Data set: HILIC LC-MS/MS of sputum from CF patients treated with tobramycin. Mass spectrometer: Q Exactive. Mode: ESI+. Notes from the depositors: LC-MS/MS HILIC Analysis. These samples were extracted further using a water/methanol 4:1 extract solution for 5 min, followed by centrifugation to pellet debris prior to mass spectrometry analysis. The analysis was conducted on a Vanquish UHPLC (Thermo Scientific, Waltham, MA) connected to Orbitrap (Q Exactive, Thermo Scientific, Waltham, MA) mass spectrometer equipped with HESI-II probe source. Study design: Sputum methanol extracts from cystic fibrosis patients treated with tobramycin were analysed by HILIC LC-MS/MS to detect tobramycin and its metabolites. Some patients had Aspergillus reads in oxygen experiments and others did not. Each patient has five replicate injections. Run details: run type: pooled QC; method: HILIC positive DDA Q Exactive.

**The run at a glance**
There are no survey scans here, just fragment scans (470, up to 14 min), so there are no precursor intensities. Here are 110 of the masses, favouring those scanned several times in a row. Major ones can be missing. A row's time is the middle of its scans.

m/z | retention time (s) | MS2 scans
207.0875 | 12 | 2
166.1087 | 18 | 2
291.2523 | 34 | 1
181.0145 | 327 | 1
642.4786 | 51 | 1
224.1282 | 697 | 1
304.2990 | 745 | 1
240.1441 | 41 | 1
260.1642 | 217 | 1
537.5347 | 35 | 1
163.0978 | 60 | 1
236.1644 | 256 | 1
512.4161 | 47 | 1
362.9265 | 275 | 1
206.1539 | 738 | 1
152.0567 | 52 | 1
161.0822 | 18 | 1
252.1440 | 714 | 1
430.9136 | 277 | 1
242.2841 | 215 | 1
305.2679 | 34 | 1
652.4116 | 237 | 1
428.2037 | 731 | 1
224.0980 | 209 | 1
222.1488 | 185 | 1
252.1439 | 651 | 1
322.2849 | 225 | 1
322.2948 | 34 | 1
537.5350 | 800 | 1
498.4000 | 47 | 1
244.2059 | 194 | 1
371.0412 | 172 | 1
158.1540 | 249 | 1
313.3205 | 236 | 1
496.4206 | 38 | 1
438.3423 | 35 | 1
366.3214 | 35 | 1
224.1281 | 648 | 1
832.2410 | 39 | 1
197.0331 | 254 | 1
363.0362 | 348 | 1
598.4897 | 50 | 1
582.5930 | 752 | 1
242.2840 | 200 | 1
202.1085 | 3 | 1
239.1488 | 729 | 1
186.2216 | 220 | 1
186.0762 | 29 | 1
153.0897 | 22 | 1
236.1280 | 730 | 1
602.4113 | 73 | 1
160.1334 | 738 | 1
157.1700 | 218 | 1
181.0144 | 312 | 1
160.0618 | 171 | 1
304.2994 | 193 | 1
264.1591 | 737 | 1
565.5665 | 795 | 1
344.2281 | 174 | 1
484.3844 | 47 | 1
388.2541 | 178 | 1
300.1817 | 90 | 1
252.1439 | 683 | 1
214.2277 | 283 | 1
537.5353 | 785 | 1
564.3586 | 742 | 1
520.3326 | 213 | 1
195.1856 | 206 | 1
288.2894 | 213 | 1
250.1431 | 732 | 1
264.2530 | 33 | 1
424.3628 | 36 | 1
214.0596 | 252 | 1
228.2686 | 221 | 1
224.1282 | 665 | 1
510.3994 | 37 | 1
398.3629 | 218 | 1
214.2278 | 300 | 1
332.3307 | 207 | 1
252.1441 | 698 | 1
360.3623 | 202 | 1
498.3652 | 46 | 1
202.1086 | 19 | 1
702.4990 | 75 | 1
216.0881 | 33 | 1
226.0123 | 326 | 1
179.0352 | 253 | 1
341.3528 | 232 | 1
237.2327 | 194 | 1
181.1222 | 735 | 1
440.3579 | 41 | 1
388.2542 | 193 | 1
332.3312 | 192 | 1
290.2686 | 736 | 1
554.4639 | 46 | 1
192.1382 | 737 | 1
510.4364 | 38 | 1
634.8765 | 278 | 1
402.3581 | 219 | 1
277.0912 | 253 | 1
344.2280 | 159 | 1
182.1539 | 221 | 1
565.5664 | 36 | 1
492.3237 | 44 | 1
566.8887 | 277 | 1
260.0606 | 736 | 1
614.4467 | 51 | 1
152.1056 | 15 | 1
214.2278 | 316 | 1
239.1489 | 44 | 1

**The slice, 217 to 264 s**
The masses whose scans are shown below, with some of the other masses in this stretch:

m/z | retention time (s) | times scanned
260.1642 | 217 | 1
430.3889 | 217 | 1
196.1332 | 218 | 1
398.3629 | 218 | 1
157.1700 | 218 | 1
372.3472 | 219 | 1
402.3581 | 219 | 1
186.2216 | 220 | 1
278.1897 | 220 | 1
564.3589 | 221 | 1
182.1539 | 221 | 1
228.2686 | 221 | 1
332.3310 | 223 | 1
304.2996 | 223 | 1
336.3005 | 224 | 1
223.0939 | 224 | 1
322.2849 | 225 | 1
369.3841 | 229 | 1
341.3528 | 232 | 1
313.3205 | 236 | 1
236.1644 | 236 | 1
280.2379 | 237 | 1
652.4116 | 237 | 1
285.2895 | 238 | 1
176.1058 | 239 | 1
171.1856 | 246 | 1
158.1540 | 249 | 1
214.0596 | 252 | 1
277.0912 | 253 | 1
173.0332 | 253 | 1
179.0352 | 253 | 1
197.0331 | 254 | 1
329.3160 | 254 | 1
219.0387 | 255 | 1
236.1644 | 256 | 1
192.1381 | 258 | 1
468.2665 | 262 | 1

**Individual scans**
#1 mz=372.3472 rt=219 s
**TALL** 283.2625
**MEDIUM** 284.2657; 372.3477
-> Likely 2-hexadecanoyloxyethyl-(2-hydroxyethyl)-dimethylazanium, CCCCCCCCCCCCCCCC(=O)OCC[N+](C)(C)CCO or a close isomer (C22H46NO3, [M]+).
Peaks: m/z 283.2625 C18H35O2+ (C4H11NO lost) | m/z 372.3477 C22H46NO3+ precursor

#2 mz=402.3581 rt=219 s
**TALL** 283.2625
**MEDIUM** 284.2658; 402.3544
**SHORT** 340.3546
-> Composition C23H48NO4+; not identified further. A better scan would help confirm this.
Peaks: m/z 283.2625 C18H35O2+ | m/z 402.3544 C23H48NO4+ precursor

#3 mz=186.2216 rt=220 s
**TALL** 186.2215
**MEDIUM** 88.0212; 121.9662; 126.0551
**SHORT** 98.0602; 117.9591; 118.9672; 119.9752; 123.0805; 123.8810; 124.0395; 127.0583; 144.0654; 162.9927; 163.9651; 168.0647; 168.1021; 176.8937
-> Best ion formula, uncertain: C12H28N+. Some main peaks are unassigned, so the spectrum may be mixed.

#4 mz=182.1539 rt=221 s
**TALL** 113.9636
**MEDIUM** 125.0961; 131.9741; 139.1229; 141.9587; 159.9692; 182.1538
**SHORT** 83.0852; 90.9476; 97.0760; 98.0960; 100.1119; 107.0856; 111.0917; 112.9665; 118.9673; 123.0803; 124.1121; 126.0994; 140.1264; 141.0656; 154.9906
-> C11H20NO+; most likely C11H19NO as [M+H]+. No structure assigned. Some main peaks are unassigned, so the spectrum may be mixed.

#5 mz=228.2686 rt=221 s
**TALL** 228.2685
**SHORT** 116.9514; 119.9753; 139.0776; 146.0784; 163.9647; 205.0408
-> Best ion formula, uncertain: C15H34N+.

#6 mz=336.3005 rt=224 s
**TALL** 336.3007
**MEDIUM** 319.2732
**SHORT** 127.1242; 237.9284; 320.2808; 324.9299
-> C20H38N3O+; most likely C20H37N3O as [M+H]+. No structure assigned.
Peaks: m/z 319.2732 C20H35N2O+ (NH3 lost) | m/z 336.3007 C20H38N3O+ precursor

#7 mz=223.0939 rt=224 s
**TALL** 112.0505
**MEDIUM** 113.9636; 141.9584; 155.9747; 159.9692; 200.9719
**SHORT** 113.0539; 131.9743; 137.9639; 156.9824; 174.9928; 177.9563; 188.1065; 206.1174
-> Composition C8H11N6O2+; not identified further. Some main peaks are unassigned, so the spectrum may be mixed.

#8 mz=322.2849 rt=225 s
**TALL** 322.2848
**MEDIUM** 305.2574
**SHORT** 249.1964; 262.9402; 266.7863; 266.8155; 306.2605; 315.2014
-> C19H36N3O+; most likely C19H35N3O as [M+H]+. No structure assigned. A better scan would help confirm this.
Peaks: m/z 249.1964 C15H25N2O+ (C4H11N lost) | m/z 305.2574 C19H33N2O+ (NH3 lost) | m/z 322.2848 C19H36N3O+ precursor

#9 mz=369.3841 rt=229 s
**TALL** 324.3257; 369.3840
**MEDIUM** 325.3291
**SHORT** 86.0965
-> Likely Stearamidopropyl dimethylamine, CCCCCCCCCCCCCCCCCC(=O)NCCCN(C)C or a close isomer (C23H48N2O, [M+H]+). Class: Fatty Acyls.
Peaks: m/z 324.3257 C21H42NO+ (C2H7N lost) | m/z 369.3840 C23H49N2O+ precursor

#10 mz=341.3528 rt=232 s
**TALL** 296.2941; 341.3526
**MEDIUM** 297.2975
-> Likely N-[3-(dimethylamino)propyl]hexadecanamide, CCCCCCCCCCCCCCCC(=O)NCCCN(C)C or a close isomer (C21H44N2O, [M+H]+). Class: Fatty Acyls.
Peaks: m/z 296.2941 C19H38NO+ (C2H7N lost) | m/z 341.3526 C21H45N2O+ precursor

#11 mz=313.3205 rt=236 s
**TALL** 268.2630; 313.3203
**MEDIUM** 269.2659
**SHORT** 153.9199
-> C19H41N2O+; most likely C19H40N2O as [M+H]+. No structure assigned.
Peaks: m/z 268.2630 C17H34NO+ (C2H7N lost) | m/z 313.3203 C19H41N2O+ precursor
Ranked candidates for C19H40N2O [M+H]+: N-[3-(dimethylamino)propyl]tetradecanamide, CCCCCCCCCCCCCC(=O)NCCCN(C)C: 0.43 | N-[2-(dimethylamino)ethyl]pentadecanamide, CCCCCCCCCCCCCCC(=O)NCCN(C)C: 0.11 | N-[2-(dimethylamino)ethyl]-N-methyltetradecanamide, CCCCCCCCCCCCCC(=O)N(C)CCN(C)C: 0.05 | not listed: 0.41

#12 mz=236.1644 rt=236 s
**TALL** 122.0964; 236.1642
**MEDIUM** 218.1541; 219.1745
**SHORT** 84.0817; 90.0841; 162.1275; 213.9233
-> C14H22NO2+; most likely C14H21NO2 as [M+H]+. No structure assigned.
Peaks: m/z 84.0817 C5H10N+ | m/z 122.0964 C8H12N+ | m/z 162.1275 C11H16N+ (C3H6O2 lost) | m/z 218.1541 C14H20NO+ (H2O lost) | m/z 236.1642 C14H22NO2+ precursor

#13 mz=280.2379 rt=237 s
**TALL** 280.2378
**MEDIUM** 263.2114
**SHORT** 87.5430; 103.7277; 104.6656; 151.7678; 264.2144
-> C16H30N3O+; most likely C16H29N3O as [M+H]+. No structure assigned. A better scan would help confirm this.
Peaks: m/z 263.2114 C16H27N2O+ (NH3 lost) | m/z 280.2378 C16H30N3O+ precursor

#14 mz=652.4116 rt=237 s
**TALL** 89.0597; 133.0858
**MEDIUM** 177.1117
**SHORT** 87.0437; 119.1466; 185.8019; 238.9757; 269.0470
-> [M+NH4]+ of C28H58O15, probably HO-PEG14-OH, OCCOCCOCCOCCOCCOCCOCCOCCOCCOCCOCCOCCOCCOCCO. Class: Organooxygen compounds.
Peaks: m/z 87.0437 C4H7O2+ | m/z 89.0597 C4H9O2+ from *CCOCCO | m/z 133.0858 C6H13O3+ from *CCOCCOCCO | m/z 177.1117 C8H17O4+ from *CCOCCOCCOCCO
Ranked candidates for C28H58O15 [M+NH4]+: HO-PEG14-OH, OCCOCCOCCOCCOCCOCCOCCOCCOCCOCCOCCOCCOCCOCCO: 0.85 | not listed: 0.15

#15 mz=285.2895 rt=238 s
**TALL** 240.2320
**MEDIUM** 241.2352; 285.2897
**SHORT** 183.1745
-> C17H37N2O+; most likely C17H36N2O as [M+H]+. No structure assigned.
Peaks: m/z 240.2320 C15H30NO+ (C2H7N lost) | m/z 285.2897 C17H37N2O+ precursor
Ranked candidates for C17H36N2O [M+H]+: N-[2-(dimethylamino)ethyl]tridecanamide, CCCCCCCCCCCCC(=O)NCCN(C)C: 0.37 | N-[3-(Dimethylamino)propyl]dodecanamide, CCCCCCCCCCCC(=O)NCCCN(C)C: 0.23 | N-[3-(ethylamino)propyl]dodecanamide, CCCCCCCCCCCC(=O)NCCCNCC: 0.08 | not listed: 0.32

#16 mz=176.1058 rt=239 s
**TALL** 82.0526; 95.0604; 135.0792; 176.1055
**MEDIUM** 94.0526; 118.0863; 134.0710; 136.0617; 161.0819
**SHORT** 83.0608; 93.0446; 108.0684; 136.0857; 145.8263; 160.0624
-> By mass alone: 161.0819 C8H9N4+, 134.0710 C7H8N3+.

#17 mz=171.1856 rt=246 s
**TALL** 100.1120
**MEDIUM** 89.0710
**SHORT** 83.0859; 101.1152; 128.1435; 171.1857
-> C10H23N2+; most likely C10H22N2 as [M+H]+. No structure assigned.
Peaks: m/z 100.1120 C6H14N+ (C4H9N lost) | m/z 171.1857 C10H23N2+ precursor

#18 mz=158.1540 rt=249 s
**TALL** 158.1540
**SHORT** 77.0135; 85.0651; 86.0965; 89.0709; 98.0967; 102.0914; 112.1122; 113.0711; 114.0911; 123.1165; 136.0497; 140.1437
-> C9H20NO+; most likely C9H19NO as [M+H]+. No structure assigned.
Peaks: m/z 85.0651 C5H9O+ (C4H11N lost) | m/z 86.0965 C5H12N+ (C4H8O lost) | m/z 98.0967 C6H12N+ (C3H8O lost) | m/z 102.0914 C5H12NO+ (C4H8 lost) | m/z 112.1122 C7H14N+ (C2H6O lost) | m/z 114.0911 C6H12NO+ (C3H8 lost) | m/z 123.1165 C9H15+ (H2O + NH3 lost) | m/z 140.1437 C9H18N+ (H2O lost) | m/z 158.1540 C9H20NO+ precursor
Ranked candidates for C9H19NO [M+H]+: 2,2,6,6-Tetramethyl-4-piperidinol, CC1(C)CC(O)CC(C)(C)N1: 0.17 | not listed: 0.83

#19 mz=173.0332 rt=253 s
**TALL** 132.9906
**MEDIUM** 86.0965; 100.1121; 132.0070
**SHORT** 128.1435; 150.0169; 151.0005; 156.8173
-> No annotation.

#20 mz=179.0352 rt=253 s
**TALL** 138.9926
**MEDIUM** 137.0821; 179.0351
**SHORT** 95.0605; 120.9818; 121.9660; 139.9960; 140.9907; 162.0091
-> Reads as iron adduct ion (FeC3H13N3O2+).

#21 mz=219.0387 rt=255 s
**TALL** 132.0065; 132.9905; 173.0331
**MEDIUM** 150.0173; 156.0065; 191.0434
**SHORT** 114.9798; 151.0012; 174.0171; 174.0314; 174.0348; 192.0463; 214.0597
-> Neutral losses: CO to 191.0434, CH3NO to 174.0171, CH2O2 to 173.0331.

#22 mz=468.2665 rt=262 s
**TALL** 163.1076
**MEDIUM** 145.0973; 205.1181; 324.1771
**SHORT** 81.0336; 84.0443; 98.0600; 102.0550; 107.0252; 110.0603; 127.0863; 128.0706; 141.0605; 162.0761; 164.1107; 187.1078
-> [M+H]+ of C18H37N5O9, probably Tobramycin, NCC1OC(OC2C(N)CC(N)C(OC3OC(CO)C(O)C(N)C3O)C2O)C(N)CC1O.
Peaks: m/z 84.0443 C4H6NO+ | m/z 98.0600 C5H8NO+ | m/z 110.0603 C6H8NO+ | m/z 127.0863 C6H11N2O+ | m/z 145.0973 C6H13N2O2+ from *C1OC(CN)C(O)CC1N | m/z 162.0761 C6H12NO4+ from *C1OC(CO)C(O)C(N)C1O | m/z 163.1076 C6H15N2O3+ from *OC1OC(CN)C(O)CC1N | m/z 187.1078 C8H15N2O3+ | m/z 205.1181 C8H17N2O4+ | m/z 324.1771 C12H26N3O7+ from *OC1C(N)CC(N)C(OC2OC(CO)C(O)C(N)C2O)C1O
Ranked candidates for C18H37N5O9 [M+H]+: Tobramycin, NCC1OC(OC2C(N)CC(N)C(OC3OC(CO)C(O)C(N)C3O)C2O)C(N)CC1O: 0.89 | not listed: 0.11

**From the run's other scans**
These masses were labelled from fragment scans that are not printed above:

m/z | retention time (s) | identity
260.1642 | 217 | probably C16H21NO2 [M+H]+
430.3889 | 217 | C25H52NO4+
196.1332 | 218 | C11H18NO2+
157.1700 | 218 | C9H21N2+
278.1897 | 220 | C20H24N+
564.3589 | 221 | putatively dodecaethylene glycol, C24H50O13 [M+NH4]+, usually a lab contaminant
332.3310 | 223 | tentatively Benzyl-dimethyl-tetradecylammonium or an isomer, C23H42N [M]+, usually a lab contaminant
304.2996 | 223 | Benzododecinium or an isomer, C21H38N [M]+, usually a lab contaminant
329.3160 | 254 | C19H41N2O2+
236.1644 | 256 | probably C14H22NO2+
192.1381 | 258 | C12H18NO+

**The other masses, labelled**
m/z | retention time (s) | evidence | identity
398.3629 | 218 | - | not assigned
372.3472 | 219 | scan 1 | likely 2-hexadecanoyloxyethyl-(2-hydroxyethyl)-dimethylazanium or an isomer, C22H46NO3 [M]+
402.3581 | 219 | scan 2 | probably C23H48NO4+
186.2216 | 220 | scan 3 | tentatively C12H28N+ (the spectrum may be mixed)
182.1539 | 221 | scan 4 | probably C11H19NO [M+H]+ (the spectrum may be mixed)
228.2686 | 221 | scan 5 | tentatively C15H34N+
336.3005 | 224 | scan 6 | probably C20H37N3O [M+H]+
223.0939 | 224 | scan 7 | probably C8H11N6O2+ (the spectrum may be mixed)
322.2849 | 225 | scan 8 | probably C19H35N3O [M+H]+
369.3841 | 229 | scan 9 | likely Stearamidopropyl dimethylamine or an isomer, C23H48N2O [M+H]+, usually a lab contaminant
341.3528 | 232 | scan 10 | likely N-[3-(dimethylamino)propyl]hexadecanamide or an isomer, C21H44N2O [M+H]+, usually a lab contaminant
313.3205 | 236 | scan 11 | probably C19H40N2O [M+H]+
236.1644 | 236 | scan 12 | probably C14H21NO2 [M+H]+
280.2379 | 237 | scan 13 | probably C16H29N3O [M+H]+
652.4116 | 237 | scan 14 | likely HO-PEG14-OH, C28H58O15 [M+NH4]+, usually a lab contaminant
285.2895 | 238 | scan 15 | probably C17H36N2O [M+H]+
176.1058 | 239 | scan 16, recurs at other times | not assigned (perhaps background, or a peak's tail)
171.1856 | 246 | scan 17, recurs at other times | probably C10H22N2 [M+H]+ (perhaps background, or a peak's tail)
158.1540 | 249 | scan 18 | probably C9H19NO [M+H]+
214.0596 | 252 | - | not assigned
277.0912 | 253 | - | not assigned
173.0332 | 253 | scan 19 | not assigned
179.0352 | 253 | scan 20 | probably an iron adduct ion
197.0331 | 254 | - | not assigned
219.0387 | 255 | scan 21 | not assigned
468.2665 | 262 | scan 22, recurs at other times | likely Tobramycin, C18H37N5O9 [M+H]+ (perhaps background, or a peak's tail)